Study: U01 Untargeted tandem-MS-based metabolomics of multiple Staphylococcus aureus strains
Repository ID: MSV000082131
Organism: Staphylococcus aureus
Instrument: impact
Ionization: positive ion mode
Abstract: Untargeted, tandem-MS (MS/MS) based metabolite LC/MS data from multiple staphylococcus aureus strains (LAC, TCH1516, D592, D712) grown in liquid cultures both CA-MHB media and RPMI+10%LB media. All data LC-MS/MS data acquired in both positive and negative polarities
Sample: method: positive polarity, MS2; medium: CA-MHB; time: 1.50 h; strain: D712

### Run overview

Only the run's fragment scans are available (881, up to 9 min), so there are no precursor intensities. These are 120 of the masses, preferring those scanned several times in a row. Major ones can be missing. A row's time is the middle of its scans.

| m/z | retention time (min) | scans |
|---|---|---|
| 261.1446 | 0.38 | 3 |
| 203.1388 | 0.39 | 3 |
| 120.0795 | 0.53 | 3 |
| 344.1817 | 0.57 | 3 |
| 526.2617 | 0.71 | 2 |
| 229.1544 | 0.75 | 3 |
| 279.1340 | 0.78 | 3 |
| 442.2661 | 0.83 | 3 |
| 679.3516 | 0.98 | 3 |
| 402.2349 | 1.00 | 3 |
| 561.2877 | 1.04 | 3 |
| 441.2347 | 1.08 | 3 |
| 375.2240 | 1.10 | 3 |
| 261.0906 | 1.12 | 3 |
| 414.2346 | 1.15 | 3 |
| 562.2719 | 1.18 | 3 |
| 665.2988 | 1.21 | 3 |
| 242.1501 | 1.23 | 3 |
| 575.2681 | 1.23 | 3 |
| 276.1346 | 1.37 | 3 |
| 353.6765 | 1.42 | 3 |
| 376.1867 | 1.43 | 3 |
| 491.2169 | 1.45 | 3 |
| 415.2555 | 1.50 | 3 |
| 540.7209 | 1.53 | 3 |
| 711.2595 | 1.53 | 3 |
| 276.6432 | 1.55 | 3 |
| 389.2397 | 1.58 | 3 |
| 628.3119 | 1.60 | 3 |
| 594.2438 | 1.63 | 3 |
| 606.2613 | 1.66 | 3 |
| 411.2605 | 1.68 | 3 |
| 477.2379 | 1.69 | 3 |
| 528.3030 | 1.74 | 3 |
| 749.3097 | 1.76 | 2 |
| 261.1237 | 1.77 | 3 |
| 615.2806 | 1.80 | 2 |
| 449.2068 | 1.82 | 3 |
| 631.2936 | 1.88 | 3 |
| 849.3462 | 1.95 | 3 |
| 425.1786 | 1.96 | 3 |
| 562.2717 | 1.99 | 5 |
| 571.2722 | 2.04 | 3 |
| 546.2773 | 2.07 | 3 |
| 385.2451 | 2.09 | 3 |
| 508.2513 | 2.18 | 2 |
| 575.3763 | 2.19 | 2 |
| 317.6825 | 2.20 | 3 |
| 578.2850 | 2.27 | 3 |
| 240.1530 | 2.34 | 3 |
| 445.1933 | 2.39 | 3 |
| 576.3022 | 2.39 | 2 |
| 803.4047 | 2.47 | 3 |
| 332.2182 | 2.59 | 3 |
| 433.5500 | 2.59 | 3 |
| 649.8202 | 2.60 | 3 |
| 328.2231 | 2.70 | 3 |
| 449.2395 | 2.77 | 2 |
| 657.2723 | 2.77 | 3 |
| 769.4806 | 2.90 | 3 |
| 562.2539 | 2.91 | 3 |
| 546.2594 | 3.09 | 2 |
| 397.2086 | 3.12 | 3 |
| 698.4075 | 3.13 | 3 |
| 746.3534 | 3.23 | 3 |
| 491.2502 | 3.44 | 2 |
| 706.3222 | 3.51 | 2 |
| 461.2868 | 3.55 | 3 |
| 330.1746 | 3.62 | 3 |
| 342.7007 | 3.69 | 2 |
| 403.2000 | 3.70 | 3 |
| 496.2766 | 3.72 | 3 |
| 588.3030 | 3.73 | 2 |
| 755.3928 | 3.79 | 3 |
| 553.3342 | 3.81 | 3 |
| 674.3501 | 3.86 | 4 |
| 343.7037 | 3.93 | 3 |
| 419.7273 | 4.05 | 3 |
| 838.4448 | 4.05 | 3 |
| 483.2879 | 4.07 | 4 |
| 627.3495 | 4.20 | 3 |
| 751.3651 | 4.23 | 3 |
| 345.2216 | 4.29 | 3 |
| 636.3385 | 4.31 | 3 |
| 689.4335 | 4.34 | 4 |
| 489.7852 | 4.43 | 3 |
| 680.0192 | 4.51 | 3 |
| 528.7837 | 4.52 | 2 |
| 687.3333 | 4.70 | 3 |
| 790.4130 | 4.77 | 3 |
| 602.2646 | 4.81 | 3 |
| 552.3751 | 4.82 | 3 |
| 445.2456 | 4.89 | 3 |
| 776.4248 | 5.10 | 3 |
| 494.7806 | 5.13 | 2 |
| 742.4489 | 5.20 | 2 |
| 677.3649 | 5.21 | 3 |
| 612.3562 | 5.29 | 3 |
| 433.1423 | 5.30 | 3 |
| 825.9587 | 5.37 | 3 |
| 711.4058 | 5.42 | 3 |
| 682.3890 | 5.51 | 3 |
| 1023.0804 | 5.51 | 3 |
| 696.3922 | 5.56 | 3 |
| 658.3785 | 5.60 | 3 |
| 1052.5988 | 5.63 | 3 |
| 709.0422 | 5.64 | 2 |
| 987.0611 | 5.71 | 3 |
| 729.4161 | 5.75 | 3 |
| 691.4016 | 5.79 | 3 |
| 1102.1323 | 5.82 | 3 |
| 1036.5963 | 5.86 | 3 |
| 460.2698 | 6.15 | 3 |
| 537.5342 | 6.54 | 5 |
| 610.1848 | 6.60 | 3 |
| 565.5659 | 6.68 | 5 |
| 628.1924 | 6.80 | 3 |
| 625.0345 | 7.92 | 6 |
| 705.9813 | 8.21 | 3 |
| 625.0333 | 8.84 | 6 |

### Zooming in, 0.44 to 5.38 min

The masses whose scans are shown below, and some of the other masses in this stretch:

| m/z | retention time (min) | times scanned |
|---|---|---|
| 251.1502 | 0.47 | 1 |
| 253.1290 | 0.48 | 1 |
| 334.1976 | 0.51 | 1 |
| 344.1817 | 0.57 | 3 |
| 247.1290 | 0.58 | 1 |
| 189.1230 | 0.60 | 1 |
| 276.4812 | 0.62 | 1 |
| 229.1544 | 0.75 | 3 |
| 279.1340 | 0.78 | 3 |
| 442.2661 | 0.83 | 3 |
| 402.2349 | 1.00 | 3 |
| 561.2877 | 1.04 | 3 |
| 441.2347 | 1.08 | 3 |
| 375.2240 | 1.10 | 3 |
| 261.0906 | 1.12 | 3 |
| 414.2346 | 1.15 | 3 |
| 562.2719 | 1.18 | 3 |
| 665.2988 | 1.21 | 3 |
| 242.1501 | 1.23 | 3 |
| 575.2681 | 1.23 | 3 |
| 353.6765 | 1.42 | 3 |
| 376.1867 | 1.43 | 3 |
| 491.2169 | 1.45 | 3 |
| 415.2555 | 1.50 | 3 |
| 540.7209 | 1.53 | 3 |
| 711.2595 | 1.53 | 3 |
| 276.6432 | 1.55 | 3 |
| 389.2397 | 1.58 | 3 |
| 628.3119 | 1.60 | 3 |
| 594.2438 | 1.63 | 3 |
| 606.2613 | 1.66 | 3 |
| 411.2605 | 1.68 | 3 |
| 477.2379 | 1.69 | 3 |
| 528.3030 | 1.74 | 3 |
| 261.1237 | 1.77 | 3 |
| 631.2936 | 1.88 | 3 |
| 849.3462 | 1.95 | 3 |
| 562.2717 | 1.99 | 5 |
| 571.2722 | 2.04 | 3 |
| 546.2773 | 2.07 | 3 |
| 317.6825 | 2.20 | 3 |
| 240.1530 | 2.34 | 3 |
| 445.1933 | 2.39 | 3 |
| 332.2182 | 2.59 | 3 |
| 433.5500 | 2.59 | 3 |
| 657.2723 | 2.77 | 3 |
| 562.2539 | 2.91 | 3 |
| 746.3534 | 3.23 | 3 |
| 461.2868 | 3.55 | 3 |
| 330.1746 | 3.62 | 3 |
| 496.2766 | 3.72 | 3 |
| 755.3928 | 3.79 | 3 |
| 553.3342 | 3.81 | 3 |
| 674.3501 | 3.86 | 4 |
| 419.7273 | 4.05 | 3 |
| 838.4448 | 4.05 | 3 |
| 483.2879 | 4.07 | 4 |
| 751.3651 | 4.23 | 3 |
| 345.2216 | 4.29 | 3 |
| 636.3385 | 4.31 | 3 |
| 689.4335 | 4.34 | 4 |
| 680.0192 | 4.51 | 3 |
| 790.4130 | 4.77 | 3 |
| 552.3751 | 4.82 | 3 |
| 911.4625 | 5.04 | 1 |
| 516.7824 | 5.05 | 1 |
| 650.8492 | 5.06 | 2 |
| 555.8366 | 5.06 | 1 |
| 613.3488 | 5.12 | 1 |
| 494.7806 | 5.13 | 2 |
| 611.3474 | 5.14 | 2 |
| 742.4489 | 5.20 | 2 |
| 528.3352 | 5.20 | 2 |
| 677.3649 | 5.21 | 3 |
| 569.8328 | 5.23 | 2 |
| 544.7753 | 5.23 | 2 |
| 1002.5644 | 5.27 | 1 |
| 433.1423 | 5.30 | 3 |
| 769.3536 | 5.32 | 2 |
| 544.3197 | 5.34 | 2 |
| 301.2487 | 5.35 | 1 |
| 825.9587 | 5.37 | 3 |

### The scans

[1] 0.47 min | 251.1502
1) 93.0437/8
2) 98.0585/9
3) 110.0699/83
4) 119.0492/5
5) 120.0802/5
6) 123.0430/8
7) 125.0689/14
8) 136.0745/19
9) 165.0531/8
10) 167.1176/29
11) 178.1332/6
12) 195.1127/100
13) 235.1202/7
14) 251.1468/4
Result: Ion C12H19N4O2+, likely [M+H]+ of C12H18N4O2; structure open. Estimated probability 0.85.
Candidates, with the chance of each:
Cyclo(histidyl-leucyl), CC(C)CC1NC(=O)C(Cc2cnc[nH]2)NC1=O as [M+H]+ (48%)
Histidinyl-Leucine, CC(C)CC(NC(=O)C(N)Cc1c[nH]cn1)C(=O)O as [M+H-H2O]+ (3%)
none of these (49%)
Fragment ions:
251.1468: C12H19N4O2+ precursor
195.1127: C10H15N2O2+
178.1332: C10H16N3+
167.1176: C9H15N2O+
136.0745: C8H10NO+
123.0430: C7H7O2+
120.0802: C8H10N+
119.0492: C8H7O+
110.0699: C5H8N3+
93.0437: C5H5N2+

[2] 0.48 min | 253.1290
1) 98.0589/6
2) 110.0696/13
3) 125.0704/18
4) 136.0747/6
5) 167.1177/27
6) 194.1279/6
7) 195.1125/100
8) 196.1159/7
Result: Tentative composition C11H17N4O3+. Another ion of the same compound would help confirm this. Estimated probability 0.51.
Fragment ions:
195.1125: C10H15N2O2+
194.1279: C10H16N3O+
167.1177: C9H15N2O+
136.0747: C8H10NO+
125.0704: C6H9N2O+
110.0696: C5H8N3+
98.0589: C5H8NO+

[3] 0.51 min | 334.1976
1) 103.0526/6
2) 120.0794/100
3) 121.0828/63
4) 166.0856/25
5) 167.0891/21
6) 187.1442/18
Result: Ion C14H28N3O6+, likely [M+H]+ of C14H27N3O6; structure open. A better scan would help confirm this. Estimated probability 0.88.
Fragment ions:
187.1442: C9H19N2O2+
166.0856: C9H12NO2+
120.0794: C8H10N+
103.0526: C8H7+

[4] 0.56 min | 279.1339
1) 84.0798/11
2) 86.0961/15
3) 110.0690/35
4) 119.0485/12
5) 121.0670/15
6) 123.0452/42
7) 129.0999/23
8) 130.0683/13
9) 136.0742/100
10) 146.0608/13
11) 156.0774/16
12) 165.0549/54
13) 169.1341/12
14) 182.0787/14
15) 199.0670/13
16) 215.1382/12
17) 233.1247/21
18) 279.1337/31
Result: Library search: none. No formula scored well. Low-mass fragments fit 169.1341 C9H17N2O+, 86.0961 C5H12N+, 84.0798 C5H10N+. Often a marker: 86.0961 (leucine or isoleucine immonium); isomers are possible.

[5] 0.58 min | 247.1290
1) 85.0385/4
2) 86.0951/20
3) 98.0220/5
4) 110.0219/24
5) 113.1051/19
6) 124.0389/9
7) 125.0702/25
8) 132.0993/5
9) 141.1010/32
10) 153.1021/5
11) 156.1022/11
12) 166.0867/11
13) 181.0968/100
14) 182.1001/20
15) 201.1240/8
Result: [M+H]+ of C10H18N2O5; a weak lead is aspartylleucine, CC(C)CC(NC(=O)C(N)CC(=O)O)C(=O)O or something close to it. Estimated probability 0.56. Class: Carboxylic acids and derivatives.
Fragment ions:
201.1240: C9H17N2O3+
181.0968: C9H13N2O2+
166.0867: C9H12NO2+
156.1022: C8H14NO2+
153.1021: C8H13N2O+
141.1010: C7H13N2O+
125.0702: C6H9N2O+
124.0389: C6H6NO2+
110.0219: C5H4NO2+
98.0220: C4H4NO2+
86.0951: C5H12N+
85.0385: C3H5N2O+

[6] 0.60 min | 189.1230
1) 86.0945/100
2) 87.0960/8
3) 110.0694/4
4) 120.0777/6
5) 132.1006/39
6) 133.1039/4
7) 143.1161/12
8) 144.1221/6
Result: Composition C8H17N2O3+; not identified further. A better scan would help confirm this. Much of the strong signal is not assigned to this ion.

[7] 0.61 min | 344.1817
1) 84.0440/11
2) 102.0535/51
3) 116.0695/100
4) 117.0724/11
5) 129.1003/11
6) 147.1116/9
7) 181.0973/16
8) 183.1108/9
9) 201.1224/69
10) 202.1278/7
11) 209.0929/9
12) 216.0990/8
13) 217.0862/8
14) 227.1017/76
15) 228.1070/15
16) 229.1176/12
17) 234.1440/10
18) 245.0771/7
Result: [M+H]+ of C15H25N3O6; a weak lead is Glu-Val-Pro, CC(C)C(NC(=O)C(N)CCC(=O)O)C(=O)N1CCCC1C(=O)O or something close to it. Estimated probability 0.53. Class: Carboxylic acids and derivatives.
Fragment ions:
245.0771: C9H13N2O6+
234.1440: C9H20N3O4+
229.1176: C10H17N2O4+
227.1017: C10H15N2O4+
217.0862: C13H13O3+
216.0990: C13H14NO2+
201.1224: C9H17N2O3+
183.1108: C9H15N2O2+
181.0973: C9H13N2O2+
147.1116: C6H15N2O2+
129.1003: C6H13N2O+
116.0695: C5H10NO2+
102.0535: C4H8NO2+
84.0440: C4H6NO+

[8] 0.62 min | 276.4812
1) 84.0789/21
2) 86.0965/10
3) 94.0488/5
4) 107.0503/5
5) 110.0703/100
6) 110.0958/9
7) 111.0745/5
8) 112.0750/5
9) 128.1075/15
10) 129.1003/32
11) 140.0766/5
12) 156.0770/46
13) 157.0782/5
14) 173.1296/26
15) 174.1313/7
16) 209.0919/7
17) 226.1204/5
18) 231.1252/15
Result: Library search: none. No formula scored well.

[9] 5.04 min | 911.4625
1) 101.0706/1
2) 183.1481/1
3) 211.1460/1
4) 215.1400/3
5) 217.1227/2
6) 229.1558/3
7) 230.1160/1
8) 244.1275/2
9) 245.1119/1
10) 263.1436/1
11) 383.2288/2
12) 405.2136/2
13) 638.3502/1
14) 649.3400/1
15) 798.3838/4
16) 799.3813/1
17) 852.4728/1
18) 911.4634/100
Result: Ion C46H64N8NaO10+, likely [M+Na]+ of C46H64N8O10; structure open. Another ion of the same compound would help confirm this. Estimated probability 0.80.
Fragment ions:
911.4634: C46H64N8NaO10+ precursor
217.1227: C14H17O2+
215.1400: C13H20NaO+
183.1481: C10H19N2O+
101.0706: C4H9N2O+

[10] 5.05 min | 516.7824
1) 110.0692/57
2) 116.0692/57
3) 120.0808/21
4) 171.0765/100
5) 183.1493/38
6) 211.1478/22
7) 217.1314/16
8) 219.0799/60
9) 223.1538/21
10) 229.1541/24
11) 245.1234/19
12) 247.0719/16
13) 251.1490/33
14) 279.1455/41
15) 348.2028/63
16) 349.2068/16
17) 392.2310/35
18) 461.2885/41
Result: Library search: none. No formula scored well. Low-mass fragments fit 120.0808 C8H10N+, 116.0692 C5H10NO2+. Often a marker: 120.0808 (phenylalanine immonium); isomers are possible.

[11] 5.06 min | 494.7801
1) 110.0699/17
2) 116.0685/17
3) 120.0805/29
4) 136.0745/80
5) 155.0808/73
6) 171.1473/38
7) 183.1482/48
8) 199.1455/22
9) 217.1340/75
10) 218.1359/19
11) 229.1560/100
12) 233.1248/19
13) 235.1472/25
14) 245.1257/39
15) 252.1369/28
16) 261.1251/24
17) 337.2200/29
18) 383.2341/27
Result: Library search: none. No formula scored well. Low-mass fragments fit 120.0805 C8H10N+. Often a marker: 120.0805 (phenylalanine immonium); isomers are possible.

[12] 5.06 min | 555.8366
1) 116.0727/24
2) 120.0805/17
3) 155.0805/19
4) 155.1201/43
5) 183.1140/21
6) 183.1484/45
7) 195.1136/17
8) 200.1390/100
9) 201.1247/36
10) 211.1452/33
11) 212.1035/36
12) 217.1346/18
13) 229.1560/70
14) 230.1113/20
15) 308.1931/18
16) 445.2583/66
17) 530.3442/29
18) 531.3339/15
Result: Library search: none. No formula scored well. Low-mass fragments fit 120.0805 C8H10N+. Often a marker: 120.0805 (phenylalanine immonium); isomers are possible.

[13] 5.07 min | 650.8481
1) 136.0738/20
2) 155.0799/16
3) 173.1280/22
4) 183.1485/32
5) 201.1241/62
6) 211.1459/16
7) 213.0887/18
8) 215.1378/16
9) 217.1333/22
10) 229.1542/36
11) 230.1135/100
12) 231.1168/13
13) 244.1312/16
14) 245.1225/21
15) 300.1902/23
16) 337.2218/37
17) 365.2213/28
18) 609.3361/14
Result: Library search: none. No formula scored well.

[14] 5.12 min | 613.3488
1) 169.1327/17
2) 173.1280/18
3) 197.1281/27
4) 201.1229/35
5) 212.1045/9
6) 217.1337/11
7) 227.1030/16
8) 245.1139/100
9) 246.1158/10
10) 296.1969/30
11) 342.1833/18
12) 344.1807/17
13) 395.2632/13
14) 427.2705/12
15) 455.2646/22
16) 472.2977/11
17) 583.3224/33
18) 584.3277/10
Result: Tentative composition C29H49N4O10+. Estimated probability 0.51.
Fragment ions:
472.2977: C23H42N3O7+
344.1807: C15H26N3O6+
342.1833: C12H28N3O8+
227.1030: C10H15N2O4+
217.1337: C13H17N2O+
201.1229: C9H17N2O3+
197.1281: C10H17N2O2+
173.1280: C8H17N2O2+
169.1327: C9H17N2O+

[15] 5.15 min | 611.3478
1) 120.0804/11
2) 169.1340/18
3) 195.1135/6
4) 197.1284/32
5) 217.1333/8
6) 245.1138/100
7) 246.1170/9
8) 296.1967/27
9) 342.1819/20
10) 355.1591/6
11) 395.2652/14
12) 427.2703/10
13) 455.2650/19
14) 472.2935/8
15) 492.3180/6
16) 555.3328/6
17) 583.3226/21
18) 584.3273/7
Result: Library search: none. No formula scored well. Low-mass fragments fit 169.1340 C9H17N2O+, 120.0804 C8H10N+.

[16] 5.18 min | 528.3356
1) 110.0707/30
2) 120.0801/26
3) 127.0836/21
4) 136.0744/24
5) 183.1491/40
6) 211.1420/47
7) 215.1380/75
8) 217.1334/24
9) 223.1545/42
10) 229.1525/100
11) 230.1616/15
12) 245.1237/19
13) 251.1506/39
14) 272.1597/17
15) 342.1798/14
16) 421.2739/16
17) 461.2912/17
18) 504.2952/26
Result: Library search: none. No formula scored well. Low-mass fragments fit 120.0801 C8H10N+. Often a marker: 120.0801 (phenylalanine immonium); isomers are possible.

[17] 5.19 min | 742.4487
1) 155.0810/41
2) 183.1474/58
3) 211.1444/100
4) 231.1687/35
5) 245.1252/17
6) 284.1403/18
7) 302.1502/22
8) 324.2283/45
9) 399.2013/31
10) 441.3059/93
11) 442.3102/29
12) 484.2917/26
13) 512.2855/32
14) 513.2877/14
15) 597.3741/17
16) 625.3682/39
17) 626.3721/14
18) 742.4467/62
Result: [M+H]+ of C38H59N7O8; a weak lead is CCC(C)C(NC(=O)C(NC(=O)C1CCCN1C(=O)C(Cc1ccccc1)NC(=O)C1CCCN1C(=O)CN)C(C)CC)C(=O)NC(C(=O)O)C(C)C or something close to it. Estimated probability 0.52.
Candidates for C38H59N7O8 [M+H]+, with the chance of each:
CCC(C)C(NC(=O)C(NC(=O)C1CCCN1C(=O)C(Cc1ccccc1)NC(=O)C1CCCN1C(=O)CN)C(C)CC)C(=O)NC(C(=O)O)C(C)C (42%)
CCC(C)C(NC(=O)C1CCCN1C(=O)C(Cc1ccccc1)NC(=O)C1CCCN1C(=O)CN)C(=O)NC(CC(C)C)C(=O)NC(C(=O)O)C(C)C (12%)
none of these (46%)
Fragment ions:
742.4467: C38H60N7O8+ precursor
512.2855: C27H38N5O5+
231.1687: C11H23N2O3+
211.1444: C11H19N2O2+
183.1474: C10H19N2O+
155.0810: C7H11N2O2+

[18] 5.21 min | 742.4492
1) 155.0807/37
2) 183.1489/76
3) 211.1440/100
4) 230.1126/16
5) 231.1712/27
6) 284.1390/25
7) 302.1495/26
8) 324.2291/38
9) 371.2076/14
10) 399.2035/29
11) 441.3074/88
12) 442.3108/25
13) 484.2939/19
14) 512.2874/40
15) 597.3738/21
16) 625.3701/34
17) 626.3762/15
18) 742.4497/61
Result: [M+H]+ of C38H59N7O8; a weak lead is CCC(C)C(NC(=O)C(NC(=O)C1CCCN1C(=O)C(Cc1ccccc1)NC(=O)C1CCCN1C(=O)CN)C(C)CC)C(=O)NC(C(=O)O)C(C)C or something close to it. Estimated probability 0.52. Class: Polypeptides.
Candidates for C38H59N7O8 [M+H]+, with the chance of each:
CCC(C)C(NC(=O)C(NC(=O)C1CCCN1C(=O)C(Cc1ccccc1)NC(=O)C1CCCN1C(=O)CN)C(C)CC)C(=O)NC(C(=O)O)C(C)C (42%)
CCC(C)C(NC(=O)C1CCCN1C(=O)C(Cc1ccccc1)NC(=O)C1CCCN1C(=O)CN)C(=O)NC(CC(C)C)C(=O)NC(C(=O)O)C(C)C (12%)
none of these (46%)
Fragment ions:
742.4497: C38H60N7O8+ precursor
512.2874: C27H38N5O5+
302.1495: C16H20N3O3+
284.1390: C16H18N3O2+
211.1440: C11H19N2O2+
183.1489: C10H19N2O+
155.0807: C7H11N2O2+

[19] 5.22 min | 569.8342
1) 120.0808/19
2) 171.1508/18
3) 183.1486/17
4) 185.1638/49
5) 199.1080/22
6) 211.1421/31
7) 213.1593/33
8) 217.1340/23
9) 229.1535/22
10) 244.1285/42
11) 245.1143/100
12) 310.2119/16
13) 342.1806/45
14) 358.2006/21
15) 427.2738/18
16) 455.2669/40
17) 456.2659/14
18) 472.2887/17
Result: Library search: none. No formula scored well. Low-mass fragments fit 120.0808 C8H10N+. Often a marker: 120.0808 (phenylalanine immonium); isomers are possible.

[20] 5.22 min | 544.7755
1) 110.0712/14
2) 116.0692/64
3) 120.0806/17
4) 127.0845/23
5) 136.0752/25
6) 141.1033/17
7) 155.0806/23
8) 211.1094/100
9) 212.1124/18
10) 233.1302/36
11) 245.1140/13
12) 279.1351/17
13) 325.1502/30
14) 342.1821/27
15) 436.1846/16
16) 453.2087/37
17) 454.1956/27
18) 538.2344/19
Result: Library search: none. No formula scored well. Low-mass fragments fit 120.0806 C8H10N+, 116.0692 C5H10NO2+. Often a marker: 120.0806 (phenylalanine immonium); isomers are possible.

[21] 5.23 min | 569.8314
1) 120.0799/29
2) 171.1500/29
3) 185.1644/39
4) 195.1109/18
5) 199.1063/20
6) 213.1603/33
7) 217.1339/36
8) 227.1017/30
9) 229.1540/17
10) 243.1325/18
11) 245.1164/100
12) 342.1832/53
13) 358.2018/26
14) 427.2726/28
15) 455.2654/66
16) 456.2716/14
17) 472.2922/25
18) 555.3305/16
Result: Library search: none. No formula scored well.

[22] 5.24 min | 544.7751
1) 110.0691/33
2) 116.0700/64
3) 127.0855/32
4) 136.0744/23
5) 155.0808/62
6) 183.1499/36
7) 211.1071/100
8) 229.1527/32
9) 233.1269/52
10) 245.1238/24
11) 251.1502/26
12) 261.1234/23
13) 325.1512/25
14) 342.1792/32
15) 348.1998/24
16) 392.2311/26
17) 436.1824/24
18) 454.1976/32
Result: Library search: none. No formula scored well. Low-mass fragments fit 116.0700 C5H10NO2+.

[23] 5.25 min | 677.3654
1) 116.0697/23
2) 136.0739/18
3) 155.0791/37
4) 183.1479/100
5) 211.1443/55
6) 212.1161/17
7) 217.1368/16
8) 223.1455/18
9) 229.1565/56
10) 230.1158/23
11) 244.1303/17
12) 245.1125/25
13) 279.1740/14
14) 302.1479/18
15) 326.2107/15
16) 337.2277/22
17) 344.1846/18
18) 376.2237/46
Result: Ion C36H49N6O7+, likely [M+H]+ of C36H48N6O7; structure open. A better scan would help confirm this. Estimated probability 0.90.
Fragment ions:
337.2277: C22H29N2O+
326.2107: C21H28NO2+
302.1479: C16H20N3O3+
230.1158: C14H16NO2+
229.1565: C16H21O+
223.1455: C17H19+
212.1161: C13H14N3+
211.1443: C11H19N2O2+
183.1479: C10H19N2O+
116.0697: C5H10NO2+

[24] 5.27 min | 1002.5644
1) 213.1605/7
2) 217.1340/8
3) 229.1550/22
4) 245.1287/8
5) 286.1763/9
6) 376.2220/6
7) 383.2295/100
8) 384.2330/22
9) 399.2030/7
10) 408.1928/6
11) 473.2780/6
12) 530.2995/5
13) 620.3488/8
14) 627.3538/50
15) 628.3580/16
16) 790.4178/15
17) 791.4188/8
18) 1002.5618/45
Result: Ion C52H76N9O11+, likely [M+H]+ of C52H75N9O11; structure open. Estimated probability 0.88.
Fragment ions:
1002.5618: C52H76N9O11+ precursor
229.1550: C11H21N2O3+
217.1340: C13H17N2O+
213.1605: C11H21N2O2+

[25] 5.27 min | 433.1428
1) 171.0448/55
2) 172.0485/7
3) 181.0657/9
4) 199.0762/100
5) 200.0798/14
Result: Likely CCOc1ccc2ccccc2c1C(=O)NC(C(=O)O)C1NC(C(=O)O)C(C)(C)S1 (C21H24N2O6S, [M+H]+). Estimated probability 0.70.
Candidates for C21H24N2O6S [M+H]+, with the chance of each:
CCOc1ccc2ccccc2c1C(=O)NC(C(=O)O)C1NC(C(=O)O)C(C)(C)S1 (70%)
none of these (30%)
Fragment ions:
199.0762: C10H15O2S+
181.0657: C10H13OS+

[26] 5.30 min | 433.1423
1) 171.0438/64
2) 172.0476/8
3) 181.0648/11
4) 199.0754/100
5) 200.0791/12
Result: Likely CCOc1ccc2ccccc2c1C(=O)NC(C(=O)O)C1NC(C(=O)O)C(C)(C)S1 (C21H24N2O6S, [M+H]+). Estimated probability 0.70.
Candidates for C21H24N2O6S [M+H]+, with the chance of each:
CCOc1ccc2ccccc2c1C(=O)NC(C(=O)O)C1NC(C(=O)O)C(C)(C)S1 (70%)
none of these (30%)

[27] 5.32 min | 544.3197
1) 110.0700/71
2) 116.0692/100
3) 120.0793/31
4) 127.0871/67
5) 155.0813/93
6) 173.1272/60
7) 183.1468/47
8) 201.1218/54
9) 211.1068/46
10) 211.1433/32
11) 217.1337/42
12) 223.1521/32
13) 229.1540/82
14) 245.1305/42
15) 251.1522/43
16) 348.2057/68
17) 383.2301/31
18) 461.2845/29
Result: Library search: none. No formula scored well. Low-mass fragments fit 127.0871 C6H11N2O+, 116.0692 C5H10NO2+.

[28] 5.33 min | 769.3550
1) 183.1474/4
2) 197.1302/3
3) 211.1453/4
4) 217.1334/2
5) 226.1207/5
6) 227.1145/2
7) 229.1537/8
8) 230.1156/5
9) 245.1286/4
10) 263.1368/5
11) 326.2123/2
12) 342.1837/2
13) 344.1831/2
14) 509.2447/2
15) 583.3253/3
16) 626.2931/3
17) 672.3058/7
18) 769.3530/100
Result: Tentative composition C39H50N6NaO9+. Another ion of the same compound would help confirm this. Estimated probability 0.66.
Fragment ions:
769.3530: C39H50N6NaO9+ precursor
217.1334: C13H17N2O+

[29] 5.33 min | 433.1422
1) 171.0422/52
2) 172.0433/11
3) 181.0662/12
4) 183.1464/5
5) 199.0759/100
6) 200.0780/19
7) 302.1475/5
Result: [M+H]+ of C21H24N2O6S; best candidate, uncertain: CCOc1ccc2ccccc2c1C(=O)NC(C(=O)O)C1NC(C(=O)O)C(C)(C)S1. Estimated probability 0.67.
Candidates for C21H24N2O6S [M+H]+, with the chance of each:
CCOc1ccc2ccccc2c1C(=O)NC(C(=O)O)C1NC(C(=O)O)C(C)(C)S1 (67%)
none of these (33%)
Fragment ions:
199.0759: C13H11O2+
181.0662: C10H13OS+

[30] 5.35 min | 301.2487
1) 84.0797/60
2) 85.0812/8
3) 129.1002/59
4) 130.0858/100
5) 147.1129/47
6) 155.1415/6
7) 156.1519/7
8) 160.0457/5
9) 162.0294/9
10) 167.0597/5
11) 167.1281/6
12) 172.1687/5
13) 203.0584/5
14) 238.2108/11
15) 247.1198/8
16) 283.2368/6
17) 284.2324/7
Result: [M+H]+ of C16H32N2O3; best candidate, uncertain: Lys-C10:0, CCCCCCCCCC(=O)NC(CCCCN)C(=O)O. Estimated probability 0.63. Class: Carboxylic acids and derivatives.
Candidates for C16H32N2O3 [M+H]+, with the chance of each:
Lys-C10:0, CCCCCCCCCC(=O)NC(CCCCN)C(=O)O (63%)
none of these (37%)
Fragment ions:
283.2368: C16H31N2O2+
172.1687: C10H22NO+
155.1415: C10H19O+
147.1129: C6H15N2O2+
130.0858: C6H12NO2+
129.1002: C6H13N2O+
84.0797: C5H10N+

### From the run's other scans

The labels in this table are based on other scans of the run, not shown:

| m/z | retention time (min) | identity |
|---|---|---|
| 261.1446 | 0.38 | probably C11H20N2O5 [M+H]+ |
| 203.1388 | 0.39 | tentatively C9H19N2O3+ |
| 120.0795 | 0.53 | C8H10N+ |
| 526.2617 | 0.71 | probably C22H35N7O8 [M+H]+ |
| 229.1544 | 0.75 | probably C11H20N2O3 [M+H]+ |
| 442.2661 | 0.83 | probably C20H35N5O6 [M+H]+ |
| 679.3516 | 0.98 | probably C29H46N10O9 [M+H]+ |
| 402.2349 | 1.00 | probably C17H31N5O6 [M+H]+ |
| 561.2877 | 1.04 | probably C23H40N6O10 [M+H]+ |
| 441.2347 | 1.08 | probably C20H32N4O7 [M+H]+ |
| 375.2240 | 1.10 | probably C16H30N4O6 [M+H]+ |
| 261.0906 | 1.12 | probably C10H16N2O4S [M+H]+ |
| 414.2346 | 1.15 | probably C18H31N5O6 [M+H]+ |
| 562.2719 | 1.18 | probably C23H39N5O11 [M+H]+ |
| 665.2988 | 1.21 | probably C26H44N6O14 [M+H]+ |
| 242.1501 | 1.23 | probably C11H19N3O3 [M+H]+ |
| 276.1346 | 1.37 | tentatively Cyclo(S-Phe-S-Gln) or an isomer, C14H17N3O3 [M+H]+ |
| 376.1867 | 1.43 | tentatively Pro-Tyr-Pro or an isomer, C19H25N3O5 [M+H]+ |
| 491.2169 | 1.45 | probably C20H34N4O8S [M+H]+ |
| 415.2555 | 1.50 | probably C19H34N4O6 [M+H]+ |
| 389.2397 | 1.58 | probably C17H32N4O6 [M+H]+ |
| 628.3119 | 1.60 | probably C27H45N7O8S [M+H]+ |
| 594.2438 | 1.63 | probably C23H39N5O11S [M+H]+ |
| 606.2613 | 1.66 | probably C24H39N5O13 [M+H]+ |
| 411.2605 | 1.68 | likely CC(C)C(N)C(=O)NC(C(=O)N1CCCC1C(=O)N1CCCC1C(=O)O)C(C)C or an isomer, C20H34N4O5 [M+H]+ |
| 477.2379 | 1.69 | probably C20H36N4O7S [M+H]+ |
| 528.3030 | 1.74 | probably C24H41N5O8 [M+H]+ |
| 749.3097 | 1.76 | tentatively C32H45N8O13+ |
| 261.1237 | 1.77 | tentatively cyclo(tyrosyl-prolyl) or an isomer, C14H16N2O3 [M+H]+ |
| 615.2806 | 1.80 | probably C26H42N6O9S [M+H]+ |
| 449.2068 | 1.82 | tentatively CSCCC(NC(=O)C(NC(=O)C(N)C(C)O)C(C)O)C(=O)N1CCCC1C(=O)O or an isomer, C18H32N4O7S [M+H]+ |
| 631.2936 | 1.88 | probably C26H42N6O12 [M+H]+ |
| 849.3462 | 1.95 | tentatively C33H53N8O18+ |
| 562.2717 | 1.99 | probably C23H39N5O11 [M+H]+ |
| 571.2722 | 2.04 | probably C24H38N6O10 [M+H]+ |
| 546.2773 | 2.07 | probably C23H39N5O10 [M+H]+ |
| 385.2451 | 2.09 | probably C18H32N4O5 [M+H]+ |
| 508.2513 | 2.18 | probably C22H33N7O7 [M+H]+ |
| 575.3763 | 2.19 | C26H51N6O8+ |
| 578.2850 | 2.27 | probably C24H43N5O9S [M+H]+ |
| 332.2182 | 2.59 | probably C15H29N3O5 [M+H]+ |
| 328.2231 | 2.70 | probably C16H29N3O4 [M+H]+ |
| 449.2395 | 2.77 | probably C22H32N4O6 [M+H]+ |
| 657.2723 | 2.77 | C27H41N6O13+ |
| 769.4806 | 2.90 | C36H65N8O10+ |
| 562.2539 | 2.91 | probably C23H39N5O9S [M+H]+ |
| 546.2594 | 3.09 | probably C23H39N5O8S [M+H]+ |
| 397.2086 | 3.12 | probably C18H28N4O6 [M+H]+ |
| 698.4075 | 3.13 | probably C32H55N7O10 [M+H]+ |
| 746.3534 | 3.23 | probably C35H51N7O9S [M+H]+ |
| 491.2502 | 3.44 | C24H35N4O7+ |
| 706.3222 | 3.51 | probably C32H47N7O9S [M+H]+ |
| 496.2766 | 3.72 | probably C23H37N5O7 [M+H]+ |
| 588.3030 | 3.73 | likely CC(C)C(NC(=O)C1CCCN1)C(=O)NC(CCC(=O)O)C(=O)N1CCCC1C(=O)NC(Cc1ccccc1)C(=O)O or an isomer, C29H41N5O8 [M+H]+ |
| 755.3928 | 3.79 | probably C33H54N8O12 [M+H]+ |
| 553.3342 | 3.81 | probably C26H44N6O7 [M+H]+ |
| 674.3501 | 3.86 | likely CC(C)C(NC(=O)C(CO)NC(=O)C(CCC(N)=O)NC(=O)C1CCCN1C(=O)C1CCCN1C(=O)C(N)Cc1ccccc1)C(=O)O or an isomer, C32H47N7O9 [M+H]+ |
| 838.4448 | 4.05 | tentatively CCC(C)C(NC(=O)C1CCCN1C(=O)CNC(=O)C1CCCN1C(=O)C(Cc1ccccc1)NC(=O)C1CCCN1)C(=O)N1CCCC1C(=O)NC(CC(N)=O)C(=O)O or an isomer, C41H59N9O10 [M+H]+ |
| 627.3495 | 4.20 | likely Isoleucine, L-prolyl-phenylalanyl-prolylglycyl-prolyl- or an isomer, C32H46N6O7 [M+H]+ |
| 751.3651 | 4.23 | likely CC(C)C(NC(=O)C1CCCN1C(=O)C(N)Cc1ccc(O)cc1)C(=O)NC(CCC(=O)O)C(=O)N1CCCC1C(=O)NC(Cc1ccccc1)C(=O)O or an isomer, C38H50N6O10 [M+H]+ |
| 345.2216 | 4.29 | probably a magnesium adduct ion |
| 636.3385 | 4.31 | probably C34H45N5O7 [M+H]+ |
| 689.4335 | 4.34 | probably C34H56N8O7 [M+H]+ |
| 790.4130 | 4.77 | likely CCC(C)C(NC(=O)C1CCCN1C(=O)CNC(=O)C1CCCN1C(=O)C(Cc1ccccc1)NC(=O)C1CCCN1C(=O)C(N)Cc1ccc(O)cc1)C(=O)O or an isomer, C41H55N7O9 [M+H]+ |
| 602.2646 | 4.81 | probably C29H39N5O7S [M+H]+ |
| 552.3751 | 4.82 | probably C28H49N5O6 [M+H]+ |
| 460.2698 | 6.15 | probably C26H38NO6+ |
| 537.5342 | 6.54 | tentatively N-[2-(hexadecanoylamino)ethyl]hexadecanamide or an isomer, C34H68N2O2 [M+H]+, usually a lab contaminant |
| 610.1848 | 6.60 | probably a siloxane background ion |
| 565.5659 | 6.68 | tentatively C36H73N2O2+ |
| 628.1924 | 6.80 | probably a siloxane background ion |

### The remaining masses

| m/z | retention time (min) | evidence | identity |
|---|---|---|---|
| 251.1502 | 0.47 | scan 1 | probably C12H18N4O2 [M+H]+ |
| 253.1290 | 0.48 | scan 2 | tentatively C11H17N4O3+ |
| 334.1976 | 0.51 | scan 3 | probably C14H27N3O6 [M+H]+ |
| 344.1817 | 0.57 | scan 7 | tentatively Glu-Val-Pro or an isomer, C15H25N3O6 [M+H]+ |
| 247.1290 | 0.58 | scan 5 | tentatively aspartylleucine or an isomer, C10H18N2O5 [M+H]+ |
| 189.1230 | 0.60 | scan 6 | probably C8H17N2O3+ (the spectrum may be mixed) |
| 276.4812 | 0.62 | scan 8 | not assigned |
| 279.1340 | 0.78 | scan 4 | not assigned |
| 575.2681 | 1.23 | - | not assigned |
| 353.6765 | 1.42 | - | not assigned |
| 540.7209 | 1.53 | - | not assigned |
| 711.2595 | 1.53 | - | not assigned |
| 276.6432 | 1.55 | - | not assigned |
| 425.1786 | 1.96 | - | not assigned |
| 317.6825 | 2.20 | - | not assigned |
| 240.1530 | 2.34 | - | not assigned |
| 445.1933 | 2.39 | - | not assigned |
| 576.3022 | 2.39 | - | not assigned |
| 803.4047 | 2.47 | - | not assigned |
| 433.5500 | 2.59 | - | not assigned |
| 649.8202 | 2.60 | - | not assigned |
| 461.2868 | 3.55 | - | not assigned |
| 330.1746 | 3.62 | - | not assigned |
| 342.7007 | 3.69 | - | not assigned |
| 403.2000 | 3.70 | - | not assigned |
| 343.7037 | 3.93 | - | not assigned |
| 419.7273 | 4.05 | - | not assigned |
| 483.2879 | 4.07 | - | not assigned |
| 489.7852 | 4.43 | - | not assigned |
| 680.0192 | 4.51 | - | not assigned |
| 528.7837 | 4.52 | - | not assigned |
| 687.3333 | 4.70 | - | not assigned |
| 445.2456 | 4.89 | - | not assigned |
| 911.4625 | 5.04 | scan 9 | probably C46H64N8O10 [M+Na]+ |
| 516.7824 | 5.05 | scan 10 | not assigned |
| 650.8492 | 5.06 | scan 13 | not assigned |
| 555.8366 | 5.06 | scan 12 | not assigned |
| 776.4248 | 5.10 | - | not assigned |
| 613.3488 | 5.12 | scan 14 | tentatively C29H49N4O10+ |
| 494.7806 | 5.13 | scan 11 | not assigned |
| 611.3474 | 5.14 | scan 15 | not assigned |
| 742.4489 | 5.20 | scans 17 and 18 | tentatively CCC(C)C(NC(=O)C(NC(=O)C1CCCN1C(=O)C(Cc1ccccc1)NC(=O)C1CCCN1C(=O)CN)C(C)CC)C(=O)NC(C(=O)O)C(C)C or an isomer, C38H59N7O8 [M+H]+ |
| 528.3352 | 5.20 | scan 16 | not assigned |
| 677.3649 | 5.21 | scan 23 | probably C36H48N6O7 [M+H]+ |
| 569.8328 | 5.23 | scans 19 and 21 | not assigned |
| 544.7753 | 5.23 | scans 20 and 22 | not assigned |
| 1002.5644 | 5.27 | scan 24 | probably C52H75N9O11 [M+H]+ |
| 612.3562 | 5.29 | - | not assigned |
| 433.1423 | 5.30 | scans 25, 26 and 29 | likely CCOc1ccc2ccccc2c1C(=O)NC(C(=O)O)C1NC(C(=O)O)C(C)(C)S1, C21H24N2O6S [M+H]+ |
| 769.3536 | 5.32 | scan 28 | tentatively C39H50N6NaO9+ |
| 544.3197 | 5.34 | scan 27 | not assigned |
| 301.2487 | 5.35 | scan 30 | tentatively Lys-C10:0, C16H32N2O3 [M+H]+ |
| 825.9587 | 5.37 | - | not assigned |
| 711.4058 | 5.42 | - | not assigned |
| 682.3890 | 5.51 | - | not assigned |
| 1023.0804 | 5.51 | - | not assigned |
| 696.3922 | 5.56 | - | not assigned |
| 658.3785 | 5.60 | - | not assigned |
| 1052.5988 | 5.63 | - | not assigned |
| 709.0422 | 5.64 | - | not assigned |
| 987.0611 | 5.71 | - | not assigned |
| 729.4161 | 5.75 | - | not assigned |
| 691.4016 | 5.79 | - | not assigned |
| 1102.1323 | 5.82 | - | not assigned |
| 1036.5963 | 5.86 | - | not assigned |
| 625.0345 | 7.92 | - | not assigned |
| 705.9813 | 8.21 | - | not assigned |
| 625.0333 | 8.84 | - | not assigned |